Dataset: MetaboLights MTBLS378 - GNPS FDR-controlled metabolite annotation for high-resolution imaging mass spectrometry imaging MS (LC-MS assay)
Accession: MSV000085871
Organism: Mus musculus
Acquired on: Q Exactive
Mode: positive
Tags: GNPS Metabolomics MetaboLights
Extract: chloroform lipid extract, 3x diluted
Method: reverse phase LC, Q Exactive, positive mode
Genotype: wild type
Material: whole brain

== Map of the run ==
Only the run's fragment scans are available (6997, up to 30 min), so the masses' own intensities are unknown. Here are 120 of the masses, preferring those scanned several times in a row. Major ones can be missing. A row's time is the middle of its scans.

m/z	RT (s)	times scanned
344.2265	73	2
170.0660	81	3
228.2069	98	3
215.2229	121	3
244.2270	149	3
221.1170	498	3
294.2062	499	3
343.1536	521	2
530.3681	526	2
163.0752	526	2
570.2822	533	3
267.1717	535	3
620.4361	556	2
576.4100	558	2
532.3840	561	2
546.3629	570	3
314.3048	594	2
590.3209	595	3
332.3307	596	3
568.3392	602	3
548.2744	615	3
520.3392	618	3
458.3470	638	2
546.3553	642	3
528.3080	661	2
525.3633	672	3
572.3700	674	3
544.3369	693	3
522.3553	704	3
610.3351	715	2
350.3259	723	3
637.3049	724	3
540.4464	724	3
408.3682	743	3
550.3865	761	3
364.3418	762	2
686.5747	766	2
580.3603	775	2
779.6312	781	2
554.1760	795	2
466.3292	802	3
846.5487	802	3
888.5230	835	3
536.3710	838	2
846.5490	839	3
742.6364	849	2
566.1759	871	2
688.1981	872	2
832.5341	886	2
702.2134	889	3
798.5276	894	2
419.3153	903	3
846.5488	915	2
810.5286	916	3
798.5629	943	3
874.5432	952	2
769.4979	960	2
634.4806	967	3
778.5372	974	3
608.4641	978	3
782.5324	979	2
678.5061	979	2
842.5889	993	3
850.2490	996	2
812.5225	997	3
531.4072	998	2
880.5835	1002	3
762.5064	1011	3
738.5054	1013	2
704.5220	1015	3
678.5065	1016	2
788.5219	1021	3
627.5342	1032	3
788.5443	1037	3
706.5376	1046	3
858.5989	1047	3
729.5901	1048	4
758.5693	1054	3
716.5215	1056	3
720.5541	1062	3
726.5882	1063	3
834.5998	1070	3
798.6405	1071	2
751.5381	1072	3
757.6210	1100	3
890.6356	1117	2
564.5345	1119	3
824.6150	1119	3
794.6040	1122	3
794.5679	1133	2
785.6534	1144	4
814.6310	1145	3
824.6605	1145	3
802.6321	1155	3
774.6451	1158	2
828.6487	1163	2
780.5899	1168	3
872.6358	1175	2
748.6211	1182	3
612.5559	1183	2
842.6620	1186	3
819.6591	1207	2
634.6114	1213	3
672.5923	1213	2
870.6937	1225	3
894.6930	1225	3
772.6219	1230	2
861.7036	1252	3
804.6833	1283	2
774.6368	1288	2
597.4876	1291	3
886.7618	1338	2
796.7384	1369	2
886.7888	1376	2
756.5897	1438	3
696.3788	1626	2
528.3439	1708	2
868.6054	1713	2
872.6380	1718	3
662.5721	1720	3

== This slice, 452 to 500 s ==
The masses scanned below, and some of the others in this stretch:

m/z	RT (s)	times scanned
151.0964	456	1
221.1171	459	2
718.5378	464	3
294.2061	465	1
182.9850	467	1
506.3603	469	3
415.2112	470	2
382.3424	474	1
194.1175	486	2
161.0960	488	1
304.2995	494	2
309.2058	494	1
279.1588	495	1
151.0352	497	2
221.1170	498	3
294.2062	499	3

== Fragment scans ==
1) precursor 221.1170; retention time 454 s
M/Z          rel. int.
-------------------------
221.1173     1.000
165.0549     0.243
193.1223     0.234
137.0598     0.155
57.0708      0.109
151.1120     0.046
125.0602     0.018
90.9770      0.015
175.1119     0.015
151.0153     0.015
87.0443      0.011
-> Composition C13H17O3+; not identified further. Confidence 1.00.
Assigned peaks:
- 57.0708 C4H9+ loss of C9H8O3
- 87.0443 C4H7O2+ loss of C9H10O
- 125.0602 C7H9O2+ loss of C6H8O
- 137.0598 C8H9O2+ loss of C5H8O
- 151.1120 C10H15O+ loss of C3H2O2
- 165.0549 C9H9O3+ loss of C4H8
- 175.1119 C12H15O+ loss of CH2O2
- 193.1223 C12H17O2+ loss of CO
- 221.1173 precursor

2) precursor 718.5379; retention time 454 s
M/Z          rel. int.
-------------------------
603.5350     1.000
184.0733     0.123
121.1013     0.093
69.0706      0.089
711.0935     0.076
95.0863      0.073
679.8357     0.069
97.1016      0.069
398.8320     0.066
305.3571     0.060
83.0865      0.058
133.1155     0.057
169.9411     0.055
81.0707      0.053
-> Composition C39H77NO8P+; not identified further. Confidence 0.99. Class: Glycerophospholipids.
Assigned peaks:
- 69.0706 C5H9+
- 81.0707 C6H9+
- 83.0865 C6H11+
- 95.0863 C7H11+
- 97.1016 C7H13+
- 121.1013 C9H13+

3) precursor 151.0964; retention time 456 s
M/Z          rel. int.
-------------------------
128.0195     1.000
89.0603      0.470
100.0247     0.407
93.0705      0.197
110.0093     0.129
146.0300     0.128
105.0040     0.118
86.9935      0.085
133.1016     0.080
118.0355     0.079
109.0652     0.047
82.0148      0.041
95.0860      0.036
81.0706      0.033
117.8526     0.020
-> Composition C6H15O4+; not identified further. Much of the strong signal is not assigned to this ion.

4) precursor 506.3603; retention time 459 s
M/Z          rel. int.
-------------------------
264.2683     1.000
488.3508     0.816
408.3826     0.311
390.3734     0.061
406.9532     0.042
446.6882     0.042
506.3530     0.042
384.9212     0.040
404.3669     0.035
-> Composition C26H53NO6P+; not identified further. A better scan would help confirm this.

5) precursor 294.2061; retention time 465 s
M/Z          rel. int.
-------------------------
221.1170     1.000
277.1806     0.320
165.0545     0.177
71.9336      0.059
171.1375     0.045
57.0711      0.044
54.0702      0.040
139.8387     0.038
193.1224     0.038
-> Composition C17H28NO3+; not identified further. A better scan would help confirm this.

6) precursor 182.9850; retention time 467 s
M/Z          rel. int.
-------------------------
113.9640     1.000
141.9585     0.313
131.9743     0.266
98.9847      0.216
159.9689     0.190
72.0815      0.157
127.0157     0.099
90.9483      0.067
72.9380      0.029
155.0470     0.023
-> Likely inorganic or metal-containing ion. Confidence 0.80.

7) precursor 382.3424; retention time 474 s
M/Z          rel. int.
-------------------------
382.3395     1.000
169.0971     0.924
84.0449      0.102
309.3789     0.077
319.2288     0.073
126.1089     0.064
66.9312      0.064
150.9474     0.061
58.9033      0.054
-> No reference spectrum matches. Ranked ion formulas (unconfirmed): C22H44N3O2+ 0.38. Small ions: 84.0449 C4H6NO+.

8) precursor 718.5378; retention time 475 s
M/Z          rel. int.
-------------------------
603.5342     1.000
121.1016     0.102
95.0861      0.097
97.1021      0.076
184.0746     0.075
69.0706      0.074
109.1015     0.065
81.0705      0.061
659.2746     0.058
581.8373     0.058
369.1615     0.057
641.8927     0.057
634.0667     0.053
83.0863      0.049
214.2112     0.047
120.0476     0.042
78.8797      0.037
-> Composition C39H77NO8P+; not identified further. A better scan would help confirm this.

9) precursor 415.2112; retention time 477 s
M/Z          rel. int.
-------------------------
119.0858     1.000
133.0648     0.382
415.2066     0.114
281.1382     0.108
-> Tentative composition C24H31O6+. Confidence 0.89.
Possible structures (probability):
- Dimethyldibenzylidene sorbitol, Cc1ccc(C2OC3COC(c4ccc(C)c(C)c4)OC3C(C(O)CO)O2)cc1C as [M+H]+: 0.30
- Schizandrin, COc1cc2c(c(OC)c1OC)-c1c(cc(OC)c(OC)c1OC)CC(C)(O)C(C)C2 as [M+H-H2O]+: 0.15
- CCc1ccc(C2OC3COC(c4ccc(CC)cc4)OC3C(C(O)CO)O2)cc1 as [M+H]+: 0.11
- not listed: 0.44
Assigned peaks:
- 119.0858 C9H11+
- 133.0648 C9H9O+

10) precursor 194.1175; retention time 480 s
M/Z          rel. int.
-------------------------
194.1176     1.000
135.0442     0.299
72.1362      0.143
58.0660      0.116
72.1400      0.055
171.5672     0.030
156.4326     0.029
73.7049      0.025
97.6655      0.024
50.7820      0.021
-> [M]+ of C11H16NO2; a weak lead is (4-carboxyphenyl)methyl-trimethylazanium, C[N+](C)(C)Cc1ccc(C(=O)O)cc1 or something close to it. Confidence 0.52.
Possible structures for C11H16NO2 [M]+ (probability):
- (4-carboxyphenyl)methyl-trimethylazanium, C[N+](C)(C)Cc1ccc(C(=O)O)cc1: 0.35
- (3-carboxyphenyl)methyl-trimethylazanium, C[N+](C)(C)Cc1cccc(C(=O)O)c1: 0.06
- not listed: 0.59
Assigned peaks:
- 58.0660 C3H8N+ loss of C8H8O2
- 135.0442 C8H7O2+ loss of C3H9N
- 194.1176 precursor

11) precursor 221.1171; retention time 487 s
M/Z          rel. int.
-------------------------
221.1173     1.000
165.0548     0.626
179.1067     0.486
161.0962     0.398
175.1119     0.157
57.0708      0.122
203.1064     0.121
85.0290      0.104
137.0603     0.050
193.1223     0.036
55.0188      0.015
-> Composition C13H17O3+; not identified further. Confidence 1.00.
Assigned peaks:
- 57.0708 C4H9+ loss of C9H8O3
- 85.0290 C4H5O2+ loss of C9H12O
- 137.0603 C8H9O2+ loss of C5H8O
- 161.0962 C11H13O+ loss of C2H4O2
- 165.0548 C9H9O3+ loss of C4H8
- 175.1119 C12H15O+ loss of CH2O2
- 179.1067 C11H15O2+ loss of C2H2O
- 193.1223 C12H17O2+ loss of CO
- 221.1173 precursor

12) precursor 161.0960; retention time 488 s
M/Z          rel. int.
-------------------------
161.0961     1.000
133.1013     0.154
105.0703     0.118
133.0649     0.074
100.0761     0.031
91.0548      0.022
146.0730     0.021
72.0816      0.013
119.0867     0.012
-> Composition C11H13O+; not identified further. Confidence 1.00.
Assigned peaks:
- 91.0548 C7H7+ loss of C4H6O
- 105.0703 C8H9+ loss of C3H4O
- 119.0867 C9H11+ loss of C2H2O
- 133.0649 C9H9O+ loss of C2H4
- 133.1013 C10H13+ loss of CO
- 146.0730 C10H10O+•
- 161.0961 precursor

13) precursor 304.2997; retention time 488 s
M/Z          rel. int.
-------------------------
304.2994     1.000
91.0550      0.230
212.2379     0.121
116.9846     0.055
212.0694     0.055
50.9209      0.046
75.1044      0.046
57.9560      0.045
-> Composition C21H38N+; not identified further. Confidence 1.00.
Assigned peaks:
- 91.0550 C7H7+
- 212.2379 C14H30N+ loss of C7H8
- 304.2994 precursor

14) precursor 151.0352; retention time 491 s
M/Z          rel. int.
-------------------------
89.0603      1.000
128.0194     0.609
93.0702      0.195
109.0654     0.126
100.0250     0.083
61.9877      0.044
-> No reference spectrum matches. No formula scored well.

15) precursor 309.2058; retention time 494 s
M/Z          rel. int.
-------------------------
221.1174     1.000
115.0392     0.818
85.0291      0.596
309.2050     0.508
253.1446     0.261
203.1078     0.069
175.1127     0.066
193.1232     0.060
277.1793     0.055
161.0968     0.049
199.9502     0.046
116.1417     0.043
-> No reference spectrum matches. Ranked ion formulas (unconfirmed): C18H29O4+ 0.88. Top candidate: [M+H]+ of C18H28O4. If C18H29O4+: peaks explained: 253.1446 C14H21O4+, 221.1174 C13H17O3+, 193.1232 C12H17O2+, 175.1127 C12H15O+, 161.0968 C11H13O+, 115.0392 C5H7O3+, 85.0291 C4H5O2+. Mass differences fit C4H8 to 253.1446.

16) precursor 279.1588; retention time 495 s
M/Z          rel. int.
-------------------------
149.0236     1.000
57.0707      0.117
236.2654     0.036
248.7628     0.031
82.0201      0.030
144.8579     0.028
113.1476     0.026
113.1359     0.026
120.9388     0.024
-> [M+H]+ of C16H22O4; a weak lead is Dibutyl phthalate, CCCCOC(=O)c1ccccc1C(=O)OCCCC or something close to it. Confidence 0.52. Class: Benzene and substituted derivatives.
Assigned peaks:
- 57.0707 C4H9+
- 149.0236 C8H5O3+ loss of C8H18O

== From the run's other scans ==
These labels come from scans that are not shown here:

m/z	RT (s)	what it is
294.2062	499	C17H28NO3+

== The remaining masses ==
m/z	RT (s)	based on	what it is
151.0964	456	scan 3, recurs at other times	probably C6H15O4+ (the spectrum may be mixed) (perhaps background, or a peak's tail)
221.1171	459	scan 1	C13H17O3+
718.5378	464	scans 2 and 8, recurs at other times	C39H77NO8P+ (perhaps background, or a peak's tail)
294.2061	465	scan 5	probably C17H28NO3+
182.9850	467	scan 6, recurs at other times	probably an inorganic or metal-containing ion (perhaps background, or a peak's tail)
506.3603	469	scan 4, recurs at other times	probably C26H53NO6P+ (perhaps background, or a peak's tail)
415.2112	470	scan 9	tentatively C24H31O6+
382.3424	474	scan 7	no label
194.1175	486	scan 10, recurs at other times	tentatively (4-carboxyphenyl)methyl-trimethylazanium or an isomer, C11H16NO2 [M]+, usually a lab contaminant (perhaps background, or a peak's tail)
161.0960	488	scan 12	C11H13O+
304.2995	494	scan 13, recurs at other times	C21H38N+ (perhaps background, or a peak's tail)
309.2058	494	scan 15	no label
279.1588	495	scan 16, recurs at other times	tentatively Dibutyl phthalate or an isomer, C16H22O4 [M+H]+, usually a lab contaminant (perhaps background, or a peak's tail)
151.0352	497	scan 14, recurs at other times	no label (perhaps background, or a peak's tail)
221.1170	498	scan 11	C13H17O3+